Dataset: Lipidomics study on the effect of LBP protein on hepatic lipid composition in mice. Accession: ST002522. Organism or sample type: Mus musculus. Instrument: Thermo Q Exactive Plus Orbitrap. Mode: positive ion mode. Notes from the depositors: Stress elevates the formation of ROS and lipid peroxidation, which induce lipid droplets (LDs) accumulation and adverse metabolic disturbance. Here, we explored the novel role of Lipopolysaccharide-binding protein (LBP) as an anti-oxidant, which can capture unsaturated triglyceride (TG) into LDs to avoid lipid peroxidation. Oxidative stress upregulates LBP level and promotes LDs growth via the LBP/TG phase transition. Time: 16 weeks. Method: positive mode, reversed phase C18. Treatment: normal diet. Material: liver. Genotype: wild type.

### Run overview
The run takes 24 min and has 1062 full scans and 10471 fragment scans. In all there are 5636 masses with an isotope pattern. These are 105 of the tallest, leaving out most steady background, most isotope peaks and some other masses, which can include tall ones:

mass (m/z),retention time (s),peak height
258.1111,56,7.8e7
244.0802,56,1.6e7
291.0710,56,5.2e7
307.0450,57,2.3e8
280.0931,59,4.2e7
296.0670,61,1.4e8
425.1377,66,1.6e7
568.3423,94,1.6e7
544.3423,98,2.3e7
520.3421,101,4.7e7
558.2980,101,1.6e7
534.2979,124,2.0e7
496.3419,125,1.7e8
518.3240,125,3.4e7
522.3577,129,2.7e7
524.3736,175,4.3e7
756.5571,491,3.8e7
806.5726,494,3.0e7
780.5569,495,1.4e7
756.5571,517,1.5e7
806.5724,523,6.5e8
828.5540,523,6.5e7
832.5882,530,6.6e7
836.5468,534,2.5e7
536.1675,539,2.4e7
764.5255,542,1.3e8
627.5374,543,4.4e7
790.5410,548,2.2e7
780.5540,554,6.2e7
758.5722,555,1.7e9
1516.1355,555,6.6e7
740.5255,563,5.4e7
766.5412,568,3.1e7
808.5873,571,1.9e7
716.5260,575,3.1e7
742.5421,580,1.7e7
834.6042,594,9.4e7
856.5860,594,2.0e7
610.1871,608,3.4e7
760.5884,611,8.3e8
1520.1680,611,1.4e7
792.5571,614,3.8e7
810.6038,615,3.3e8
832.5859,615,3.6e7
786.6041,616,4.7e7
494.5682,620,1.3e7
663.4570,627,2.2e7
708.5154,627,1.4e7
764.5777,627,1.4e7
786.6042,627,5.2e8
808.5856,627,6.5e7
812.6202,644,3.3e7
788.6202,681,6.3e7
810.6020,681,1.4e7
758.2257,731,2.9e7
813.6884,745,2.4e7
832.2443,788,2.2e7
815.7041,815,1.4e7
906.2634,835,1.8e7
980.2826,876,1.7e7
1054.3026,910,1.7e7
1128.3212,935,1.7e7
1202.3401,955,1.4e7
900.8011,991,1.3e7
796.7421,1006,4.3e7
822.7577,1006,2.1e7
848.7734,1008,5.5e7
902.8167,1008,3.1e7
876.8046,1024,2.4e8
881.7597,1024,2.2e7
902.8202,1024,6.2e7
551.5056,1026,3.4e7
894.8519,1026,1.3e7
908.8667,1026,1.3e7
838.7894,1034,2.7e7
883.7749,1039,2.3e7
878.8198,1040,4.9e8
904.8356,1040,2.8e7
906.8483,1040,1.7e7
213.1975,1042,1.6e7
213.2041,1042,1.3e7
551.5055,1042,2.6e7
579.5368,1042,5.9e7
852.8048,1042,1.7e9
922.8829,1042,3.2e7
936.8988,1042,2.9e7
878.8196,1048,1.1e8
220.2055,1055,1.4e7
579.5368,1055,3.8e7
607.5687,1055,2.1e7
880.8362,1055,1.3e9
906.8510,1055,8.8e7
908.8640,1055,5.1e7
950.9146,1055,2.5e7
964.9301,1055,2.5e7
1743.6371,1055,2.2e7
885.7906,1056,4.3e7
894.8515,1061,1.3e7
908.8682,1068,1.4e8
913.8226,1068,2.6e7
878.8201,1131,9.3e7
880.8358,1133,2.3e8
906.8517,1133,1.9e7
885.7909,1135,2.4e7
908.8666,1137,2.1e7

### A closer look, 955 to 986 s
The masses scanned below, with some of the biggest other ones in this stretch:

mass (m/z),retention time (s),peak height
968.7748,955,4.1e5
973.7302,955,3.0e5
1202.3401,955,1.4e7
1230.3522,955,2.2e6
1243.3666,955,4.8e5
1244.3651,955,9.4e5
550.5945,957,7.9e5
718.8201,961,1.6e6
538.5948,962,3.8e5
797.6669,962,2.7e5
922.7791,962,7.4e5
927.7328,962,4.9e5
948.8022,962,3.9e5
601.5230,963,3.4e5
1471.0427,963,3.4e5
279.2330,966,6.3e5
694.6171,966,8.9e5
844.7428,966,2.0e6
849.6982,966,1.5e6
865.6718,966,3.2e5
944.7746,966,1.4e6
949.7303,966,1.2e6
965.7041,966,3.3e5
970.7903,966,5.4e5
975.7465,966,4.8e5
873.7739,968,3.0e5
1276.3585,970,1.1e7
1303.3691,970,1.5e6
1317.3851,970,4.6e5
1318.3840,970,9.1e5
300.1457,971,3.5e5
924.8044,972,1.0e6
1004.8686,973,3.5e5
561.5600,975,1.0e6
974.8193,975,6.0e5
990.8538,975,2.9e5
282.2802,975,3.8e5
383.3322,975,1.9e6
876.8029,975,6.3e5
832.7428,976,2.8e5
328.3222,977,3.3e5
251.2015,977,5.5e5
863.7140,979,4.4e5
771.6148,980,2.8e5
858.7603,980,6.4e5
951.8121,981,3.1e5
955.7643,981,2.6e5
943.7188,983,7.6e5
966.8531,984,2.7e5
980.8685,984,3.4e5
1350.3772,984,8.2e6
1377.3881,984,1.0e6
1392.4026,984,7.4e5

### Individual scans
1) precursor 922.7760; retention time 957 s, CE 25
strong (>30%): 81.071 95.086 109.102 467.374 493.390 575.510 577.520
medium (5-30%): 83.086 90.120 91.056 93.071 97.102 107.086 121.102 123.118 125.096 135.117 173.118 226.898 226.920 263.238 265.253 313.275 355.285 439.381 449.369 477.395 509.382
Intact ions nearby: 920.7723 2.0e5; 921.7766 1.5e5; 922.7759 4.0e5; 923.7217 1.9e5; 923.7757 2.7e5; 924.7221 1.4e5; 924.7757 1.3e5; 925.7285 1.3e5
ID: Small ions: 135.117 C10H15+, 123.118 C9H15+, 109.102 C8H13+, 107.086 C8H11+, 97.102 C7H13+, 95.086 C7H11+, 93.071 C7H9+, 91.056 C7H7+, 83.086 C6H11+, 81.071 C6H9+.

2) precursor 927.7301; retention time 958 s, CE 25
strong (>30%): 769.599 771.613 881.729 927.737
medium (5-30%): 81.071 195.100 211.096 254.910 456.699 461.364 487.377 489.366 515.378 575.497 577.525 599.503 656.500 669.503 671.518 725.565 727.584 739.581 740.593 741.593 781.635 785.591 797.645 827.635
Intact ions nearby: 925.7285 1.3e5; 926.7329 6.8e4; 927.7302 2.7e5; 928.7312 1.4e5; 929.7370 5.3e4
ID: Precursor loses CH2O2 to 881.729. Small ions: 81.071 C6H9+.

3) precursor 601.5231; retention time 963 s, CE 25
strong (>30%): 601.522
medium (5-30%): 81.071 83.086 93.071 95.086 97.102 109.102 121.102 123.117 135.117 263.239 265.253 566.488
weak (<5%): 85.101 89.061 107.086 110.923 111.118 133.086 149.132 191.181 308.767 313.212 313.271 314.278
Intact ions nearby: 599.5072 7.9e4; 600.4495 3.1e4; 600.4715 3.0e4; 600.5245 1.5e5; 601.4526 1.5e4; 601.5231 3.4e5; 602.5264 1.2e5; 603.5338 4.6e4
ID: Likely formula C39H70O5 ([M+H-H2O]+, ion C39H69O4+). Class: Glycerolipids.
Peaks: 81.071 C6H9+; 83.086 C6H11+; 85.101 C6H13+; 93.071 C7H9+; 95.086 C7H11+; 97.102 C7H13+; 107.086 C8H11+; 109.102 C8H13+; 111.118 C8H15+; 121.102 C9H13+; 123.117 C9H15+; 135.117 C10H15+; 191.181 C14H23+; 263.239 C18H31O+; 601.522 precursor

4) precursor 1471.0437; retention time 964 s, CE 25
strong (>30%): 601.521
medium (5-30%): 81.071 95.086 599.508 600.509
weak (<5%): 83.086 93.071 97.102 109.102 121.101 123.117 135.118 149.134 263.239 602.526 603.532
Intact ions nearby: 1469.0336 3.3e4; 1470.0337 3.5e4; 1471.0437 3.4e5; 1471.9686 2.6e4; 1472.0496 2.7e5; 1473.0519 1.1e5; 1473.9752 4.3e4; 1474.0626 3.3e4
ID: Composition C81H150NO17P2+; not identified further. Some main peaks are unassigned, so the spectrum may be mixed.

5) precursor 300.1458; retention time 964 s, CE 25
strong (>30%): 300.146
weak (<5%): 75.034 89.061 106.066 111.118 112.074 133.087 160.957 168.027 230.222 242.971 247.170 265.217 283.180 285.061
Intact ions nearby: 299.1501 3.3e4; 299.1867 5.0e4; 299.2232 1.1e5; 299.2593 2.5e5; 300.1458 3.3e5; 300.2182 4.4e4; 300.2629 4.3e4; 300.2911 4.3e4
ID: Tentative composition C14H22NO6+. This spectrum alone may not be enough to confirm it.

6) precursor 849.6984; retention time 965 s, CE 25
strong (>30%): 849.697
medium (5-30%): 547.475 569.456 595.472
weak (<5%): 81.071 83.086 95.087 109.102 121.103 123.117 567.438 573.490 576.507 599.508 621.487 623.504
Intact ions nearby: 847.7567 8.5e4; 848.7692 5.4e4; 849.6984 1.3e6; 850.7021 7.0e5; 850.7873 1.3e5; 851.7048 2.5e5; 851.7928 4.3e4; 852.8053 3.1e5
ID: Composition C53H94NaO6+; not identified further.

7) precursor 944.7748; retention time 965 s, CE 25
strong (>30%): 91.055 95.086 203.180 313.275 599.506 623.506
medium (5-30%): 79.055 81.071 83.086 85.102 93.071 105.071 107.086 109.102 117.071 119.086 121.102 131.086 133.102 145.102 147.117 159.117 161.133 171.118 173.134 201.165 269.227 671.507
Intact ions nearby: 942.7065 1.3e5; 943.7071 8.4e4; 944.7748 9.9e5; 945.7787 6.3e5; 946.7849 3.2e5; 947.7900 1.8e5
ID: Lipid: TG 58:10 (C61H98O6, [M+NH4]+).
Peaks: 79.055 C6H7+; 81.071 C6H9+; 83.086 C6H11+; 85.102 C6H13+; 91.055 C7H7+; 93.071 C7H9+; 95.086 C7H11+; 105.071 C8H9+; 107.086 C8H11+; 109.102 C8H13+; 117.071 C9H9+; 119.086 C9H11+; 121.102 C9H13+; 131.086 C10H11+; 133.102 C10H13+; 145.102 C11H13+; 147.117 C11H15+; 159.117 C12H15+; 161.133 C12H17+; 171.118 C13H15+; 173.134 C13H17+; 201.165 C15H21+; 203.180 C15H23+; 671.507 C45H67O4+

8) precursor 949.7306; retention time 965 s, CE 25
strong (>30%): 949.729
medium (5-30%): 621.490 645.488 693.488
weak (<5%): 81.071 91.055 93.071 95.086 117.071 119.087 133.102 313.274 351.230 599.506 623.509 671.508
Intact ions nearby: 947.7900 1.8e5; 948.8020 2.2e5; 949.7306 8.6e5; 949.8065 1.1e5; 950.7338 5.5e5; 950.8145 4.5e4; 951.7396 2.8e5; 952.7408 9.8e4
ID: Comes out with scan 7, and together they fit one molecule, C61H98O6, as [M+NH4]+ there and [M+Na]+ here. That would make the ion C61H98NaO6+.

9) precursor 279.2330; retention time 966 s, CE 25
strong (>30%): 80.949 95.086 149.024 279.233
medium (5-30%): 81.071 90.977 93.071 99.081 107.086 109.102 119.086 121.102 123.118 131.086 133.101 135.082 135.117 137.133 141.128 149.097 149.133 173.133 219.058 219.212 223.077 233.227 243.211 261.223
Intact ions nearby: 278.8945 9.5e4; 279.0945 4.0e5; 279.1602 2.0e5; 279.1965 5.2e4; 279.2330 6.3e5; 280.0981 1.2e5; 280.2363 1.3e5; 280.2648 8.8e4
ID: Composition C18H31O2+; not identified further. The spectrum may be mixed.

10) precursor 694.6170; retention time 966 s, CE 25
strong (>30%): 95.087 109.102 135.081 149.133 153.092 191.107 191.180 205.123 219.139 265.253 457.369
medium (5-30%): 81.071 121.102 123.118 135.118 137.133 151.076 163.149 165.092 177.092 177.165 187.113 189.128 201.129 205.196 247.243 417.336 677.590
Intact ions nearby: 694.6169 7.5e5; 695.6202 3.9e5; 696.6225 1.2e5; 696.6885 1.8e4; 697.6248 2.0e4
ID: Likely formula C46H76O3 ([M+NH4]+, ion C46H80NO3+). Class: Prenol lipids.
Peaks: 81.071 C6H9+; 95.087 C7H11+; 109.102 C8H13+; 121.102 C9H13+; 123.118 C9H15+; 135.081 C9H11O+; 135.118 C10H15+; 137.133 C10H17+; 149.133 C11H17+; 151.076 C9H11O2+; 153.092 C9H13O2+; 163.149 C12H19+; 165.092 C10H13O2+; 177.092 C11H13O2+; 177.165 C13H21+; 187.113 C13H15O+; 191.107 C12H15O2+; 191.180 C14H23+; 201.129 C14H17O+; 219.139 C14H19O2+; 247.243 C18H31+
Structure candidates for C46H76O3 [M+NH4]+, most likely first: CCCCCCCCCCCCCCCCCC(=O)Oc1cc2c(c(C)c1C)OC(C)(CCC=C(C)CCC=C(C)CCC=C(C)C)CC2 (in silico), p=0.11; something else, p=0.89

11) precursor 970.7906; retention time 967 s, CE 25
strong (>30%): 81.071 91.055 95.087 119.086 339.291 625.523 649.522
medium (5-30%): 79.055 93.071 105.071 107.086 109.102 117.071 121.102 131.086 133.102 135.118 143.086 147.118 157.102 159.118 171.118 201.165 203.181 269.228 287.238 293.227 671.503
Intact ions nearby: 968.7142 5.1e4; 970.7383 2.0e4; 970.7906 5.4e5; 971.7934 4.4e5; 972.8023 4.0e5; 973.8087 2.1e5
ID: Tentative composition C63H104NO6+.
Peaks: 79.055 C6H7+; 81.071 C6H9+; 91.055 C7H7+; 93.071 C7H9+; 95.087 C7H11+; 105.071 C8H9+; 107.086 C8H11+; 109.102 C8H13+; 117.071 C9H9+; 119.086 C9H11+; 121.102 C9H13+; 131.086 C10H11+; 133.102 C10H13+; 135.118 C10H15+; 143.086 C11H11+; 147.118 C11H15+; 157.102 C12H13+; 159.118 C12H15+; 171.118 C13H15+; 201.165 C15H21+; 203.181 C15H23+; 269.228 C20H29+; 339.291 C21H39O3+; 625.523 C41H69O4+

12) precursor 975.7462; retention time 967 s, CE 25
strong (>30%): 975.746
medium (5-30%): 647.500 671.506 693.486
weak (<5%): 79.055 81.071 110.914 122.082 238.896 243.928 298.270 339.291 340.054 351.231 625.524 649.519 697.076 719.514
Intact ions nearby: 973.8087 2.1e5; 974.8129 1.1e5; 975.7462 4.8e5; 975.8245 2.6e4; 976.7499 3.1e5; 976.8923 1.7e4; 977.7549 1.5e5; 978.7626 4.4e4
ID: Composition C63H100NaO6+; not identified further. A better scan would help confirm this.

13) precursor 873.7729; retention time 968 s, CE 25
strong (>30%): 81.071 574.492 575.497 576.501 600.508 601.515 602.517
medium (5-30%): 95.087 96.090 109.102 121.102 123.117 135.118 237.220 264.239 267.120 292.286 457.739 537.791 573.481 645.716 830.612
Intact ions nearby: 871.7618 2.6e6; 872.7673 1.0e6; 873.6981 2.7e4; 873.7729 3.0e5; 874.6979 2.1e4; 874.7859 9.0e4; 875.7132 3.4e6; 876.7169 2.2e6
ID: Tentative composition C54H101N2O6+. Another ion of the same compound would help confirm this.

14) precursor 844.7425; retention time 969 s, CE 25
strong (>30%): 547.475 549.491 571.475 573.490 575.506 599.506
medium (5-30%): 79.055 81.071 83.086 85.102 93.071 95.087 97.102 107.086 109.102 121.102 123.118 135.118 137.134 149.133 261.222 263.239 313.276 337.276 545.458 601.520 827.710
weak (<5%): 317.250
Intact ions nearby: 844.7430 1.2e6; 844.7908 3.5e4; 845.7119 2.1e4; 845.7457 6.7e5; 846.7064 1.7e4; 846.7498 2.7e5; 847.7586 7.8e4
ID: Appears at about the same time as scan 6, and together they fit one molecule, C53H94O6, as [M+Na]+ there and [M+NH4]+ here. triacylglycerol; TG 50:4; C53H94O6; [M+NH4]+.
Peaks: 79.055 C6H7+; 81.071 C6H9+; 83.086 C6H11+; 85.102 C6H13+; 93.071 C7H9+; 95.087 C7H11+; 97.102 C7H13+; 107.086 C8H11+; 109.102 C8H13+; 121.102 C9H13+; 123.118 C9H15+; 135.118 C10H15+; 137.134 C10H17+; 149.133 C11H17+; 263.239 C18H31O+; 313.276 C19H37O3+; 317.250 C21H33O2+; 337.276 C21H37O3+; 547.475 C35H63O4+; 549.491 C35H65O4+; 571.475 C37H63O4+; 599.506 C39H67O4+

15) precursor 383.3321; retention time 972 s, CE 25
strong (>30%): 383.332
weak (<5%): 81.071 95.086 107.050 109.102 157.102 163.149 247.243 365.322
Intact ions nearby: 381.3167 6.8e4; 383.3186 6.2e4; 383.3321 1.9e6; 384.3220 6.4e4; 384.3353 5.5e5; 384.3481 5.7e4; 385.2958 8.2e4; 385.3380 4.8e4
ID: Tentatively 3,5-cholestadien-7-one, CC(C)CCCC(C)C1CCC2C3C(=O)C=C4C=CCCC4(C)C3CCC12C (C27H42O, [M+H]+). Class: Steroids and steroid derivatives.
Peaks: 81.071 C6H9+; 95.086 C7H11+; 107.050 C7H7O+; 109.102 C8H13+; 157.102 C12H13+; 163.149 C12H19+; 247.243 C18H31+; 383.332 precursor
Structure candidates, most likely first: 3,5-cholestadien-7-one, CC(C)CCCC(C)C1CCC2C3C(=O)C=C4C=CCCC4(C)C3CCC12C as [M+H]+, p=0.51; CC(C)CCCC(C)C1CCC2C3=CC=C4CC(=O)CCC4(C)C3CCC21C as [M+H]+, p=0.13; 7-Oxocholesterol, CC(C)CCCC(C)C1CCC2C3C(=O)C=C4CC(O)CCC4(C)C3CCC12C as [M+H-H2O]+, p=0.04; CC(C)CCCC(C)C1CCC2C3C(C=O)=C4C=CCCC4(C)C3CCC12C as [M+H]+, p=0.04; something else, p=0.28

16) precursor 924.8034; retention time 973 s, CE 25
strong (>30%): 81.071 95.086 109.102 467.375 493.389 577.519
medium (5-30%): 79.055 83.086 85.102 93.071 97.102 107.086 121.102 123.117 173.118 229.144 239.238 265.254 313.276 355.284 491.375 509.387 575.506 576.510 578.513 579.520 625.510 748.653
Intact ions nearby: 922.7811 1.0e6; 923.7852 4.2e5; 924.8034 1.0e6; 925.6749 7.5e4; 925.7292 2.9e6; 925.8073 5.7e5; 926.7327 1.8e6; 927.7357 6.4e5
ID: Tentative composition C59H106NO6+. A better scan would help confirm this.
Peaks: 79.055 C6H7+; 81.071 C6H9+; 83.086 C6H11+; 85.102 C6H13+; 93.071 C7H9+; 95.086 C7H11+; 97.102 C7H13+; 107.086 C8H11+; 109.102 C8H13+; 121.102 C9H13+; 123.117 C9H15+; 173.118 C9H17O3+; 229.144 C12H21O4+; 239.238 C16H31O+; 265.254 C18H33O+; 313.276 C19H37O3+; 509.387 C30H53O6+; 579.520 C40H67O2+; 748.653 C46H86NO6+

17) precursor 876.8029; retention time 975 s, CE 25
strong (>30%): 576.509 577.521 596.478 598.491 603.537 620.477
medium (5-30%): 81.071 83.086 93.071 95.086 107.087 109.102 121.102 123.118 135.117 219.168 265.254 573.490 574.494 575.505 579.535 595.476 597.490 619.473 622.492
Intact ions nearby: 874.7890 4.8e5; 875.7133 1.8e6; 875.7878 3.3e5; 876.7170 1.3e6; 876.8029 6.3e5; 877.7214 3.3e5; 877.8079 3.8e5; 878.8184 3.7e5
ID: Composition C55H106NO6+; not identified further. The spectrum may be mixed.

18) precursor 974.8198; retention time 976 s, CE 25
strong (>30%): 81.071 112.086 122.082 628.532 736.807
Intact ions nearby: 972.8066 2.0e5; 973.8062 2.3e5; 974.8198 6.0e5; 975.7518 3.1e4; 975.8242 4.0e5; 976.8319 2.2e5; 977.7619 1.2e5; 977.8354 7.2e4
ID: Tentative composition C63H108NO6+.

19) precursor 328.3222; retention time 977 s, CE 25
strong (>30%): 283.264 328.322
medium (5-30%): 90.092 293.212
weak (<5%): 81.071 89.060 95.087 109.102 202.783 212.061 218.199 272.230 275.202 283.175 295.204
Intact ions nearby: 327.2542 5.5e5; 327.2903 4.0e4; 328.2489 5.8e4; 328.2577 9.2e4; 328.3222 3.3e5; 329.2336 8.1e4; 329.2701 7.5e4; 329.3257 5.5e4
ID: Tentative composition C20H42NO2+. This spectrum alone may not be enough to confirm it.

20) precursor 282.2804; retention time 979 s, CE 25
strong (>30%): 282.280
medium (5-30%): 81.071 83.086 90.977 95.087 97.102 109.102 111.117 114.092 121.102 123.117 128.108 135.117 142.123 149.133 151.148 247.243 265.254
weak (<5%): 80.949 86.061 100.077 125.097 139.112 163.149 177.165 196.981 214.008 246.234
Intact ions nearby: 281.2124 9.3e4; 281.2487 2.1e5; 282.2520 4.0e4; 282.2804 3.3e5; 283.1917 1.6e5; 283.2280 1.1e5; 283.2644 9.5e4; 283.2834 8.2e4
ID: Composition C18H36NO+; not identified further. Class: Fatty Acyls.
Peaks: 81.071 C6H9+; 83.086 C6H11+; 86.061 C4H8NO+; 95.087 C7H11+; 97.102 C7H13+; 100.077 C5H10NO+; 109.102 C8H13+; 111.117 C8H15+; 114.092 C6H12NO+; 121.102 C9H13+; 123.117 C9H15+; 125.097 C8H13O+; 128.108 C7H14NO+; 135.117 C10H15+; 139.112 C9H15O+; 142.123 C8H16NO+; 149.133 C11H17+; 265.254 C18H33O+ (loss of NH3); 282.280 precursor

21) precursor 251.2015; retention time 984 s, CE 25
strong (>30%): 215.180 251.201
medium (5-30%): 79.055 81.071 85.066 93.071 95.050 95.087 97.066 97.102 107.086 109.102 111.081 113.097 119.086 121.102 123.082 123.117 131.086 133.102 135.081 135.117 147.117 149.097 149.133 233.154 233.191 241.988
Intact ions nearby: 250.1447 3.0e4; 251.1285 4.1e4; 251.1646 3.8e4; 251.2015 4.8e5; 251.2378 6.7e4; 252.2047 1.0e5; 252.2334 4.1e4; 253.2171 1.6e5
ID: Composition C16H27O2+; not identified further.
Peaks: 79.055 C6H7+; 81.071 C6H9+; 85.066 C5H9O+; 93.071 C7H9+; 95.050 C6H7O+; 95.087 C7H11+; 97.066 C6H9O+; 97.102 C7H13+; 107.086 C8H11+; 109.102 C8H13+; 111.081 C7H11O+; 113.097 C7H13O+; 119.086 C9H11+; 121.102 C9H13+; 123.082 C8H11O+; 123.117 C9H15+; 131.086 C10H11+; 133.102 C10H13+; 135.081 C9H11O+; 135.117 C10H15+; 147.117 C11H15+; 149.097 C10H13O+; 149.133 C11H17+; 251.201 precursor

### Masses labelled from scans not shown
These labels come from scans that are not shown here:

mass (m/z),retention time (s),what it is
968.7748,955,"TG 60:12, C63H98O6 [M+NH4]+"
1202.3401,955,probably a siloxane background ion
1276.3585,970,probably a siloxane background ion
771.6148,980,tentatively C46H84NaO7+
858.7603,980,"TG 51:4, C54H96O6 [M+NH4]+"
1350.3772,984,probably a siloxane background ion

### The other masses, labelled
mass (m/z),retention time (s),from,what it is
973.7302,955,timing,probably [M+Na]+ of the molecule that gives 968.7748 (TG 60:12)
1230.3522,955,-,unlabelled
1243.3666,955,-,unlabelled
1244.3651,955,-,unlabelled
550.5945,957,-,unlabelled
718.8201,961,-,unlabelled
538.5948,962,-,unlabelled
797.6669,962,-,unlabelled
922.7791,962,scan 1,unlabelled
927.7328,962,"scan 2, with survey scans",probably an isotope peak of 925.7299
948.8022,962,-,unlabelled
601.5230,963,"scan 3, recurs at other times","probably C39H70O5 [M+H-H2O]+ (perhaps background, or a peak's tail)"
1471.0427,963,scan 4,probably C81H150NO17P2+ (the spectrum may be mixed)
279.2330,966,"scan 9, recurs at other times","probably C18H31O2+ (the spectrum may be mixed) (perhaps background, or a peak's tail)"
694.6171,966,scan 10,probably C46H76O3 [M+NH4]+
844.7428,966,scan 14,"TG 50:4, C53H94O6 [M+NH4]+"
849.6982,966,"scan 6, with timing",probably [M+Na]+ of the molecule that gives 844.7428 (TG 50:4)
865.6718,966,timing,probably [M+K]+ of the molecule that gives 844.7428 (TG 50:4)
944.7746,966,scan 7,"TG 58:10, C61H98O6 [M+NH4]+"
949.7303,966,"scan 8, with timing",probably [M+Na]+ of the molecule that gives 944.7746 (TG 58:10)
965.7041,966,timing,probably [M+K]+ of the molecule that gives 944.7746 (TG 58:10)
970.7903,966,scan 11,tentatively C63H104NO6+
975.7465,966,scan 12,probably C63H100NaO6+
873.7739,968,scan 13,tentatively C54H101N2O6+
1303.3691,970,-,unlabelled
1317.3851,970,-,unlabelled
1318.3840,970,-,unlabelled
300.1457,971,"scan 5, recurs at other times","tentatively C14H22NO6+ (perhaps background, or a peak's tail)"
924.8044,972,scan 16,tentatively C59H106NO6+
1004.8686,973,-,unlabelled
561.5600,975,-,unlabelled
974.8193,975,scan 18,tentatively C63H108NO6+
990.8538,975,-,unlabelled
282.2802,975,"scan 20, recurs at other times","C18H36NO+ (perhaps background, or a peak's tail)"
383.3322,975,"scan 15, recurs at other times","tentatively 3,5-cholestadien-7-one, C27H42O [M+H]+ (perhaps background, or a peak's tail)"
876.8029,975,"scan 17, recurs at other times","probably C55H106NO6+ (the spectrum may be mixed) (perhaps background, or a peak's tail)"
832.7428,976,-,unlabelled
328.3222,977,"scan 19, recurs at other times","tentatively C20H42NO2+ (perhaps background, or a peak's tail)"
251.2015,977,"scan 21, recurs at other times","C16H27O2+ (perhaps background, or a peak's tail)"
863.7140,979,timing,probably [M+Na]+ of the molecule that gives 858.7603 (TG 51:4)
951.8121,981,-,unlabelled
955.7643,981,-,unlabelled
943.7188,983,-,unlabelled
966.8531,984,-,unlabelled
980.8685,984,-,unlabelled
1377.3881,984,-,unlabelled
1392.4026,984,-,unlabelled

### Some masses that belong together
- At 955 s, 2 masses probably come from one molecule, TG 60:12 (C63H98O6): 968.7748 [M+NH4]+ and 973.7302 [M+Na]+.
- At 966 s, 3 masses probably come from one molecule, TG 50:4 (C53H94O6): 844.7428 [M+NH4]+, 849.6982 [M+Na]+ and 865.6718 [M+K]+.
- At 966 s, 3 masses probably come from one molecule, TG 58:10 (C61H98O6): 944.7746 [M+NH4]+, 949.7303 [M+Na]+ and 965.7041 [M+K]+.
- At 980 s, 2 masses probably come from one molecule, TG 51:4 (C54H96O6): 858.7603 [M+NH4]+ and 863.7140 [M+Na]+.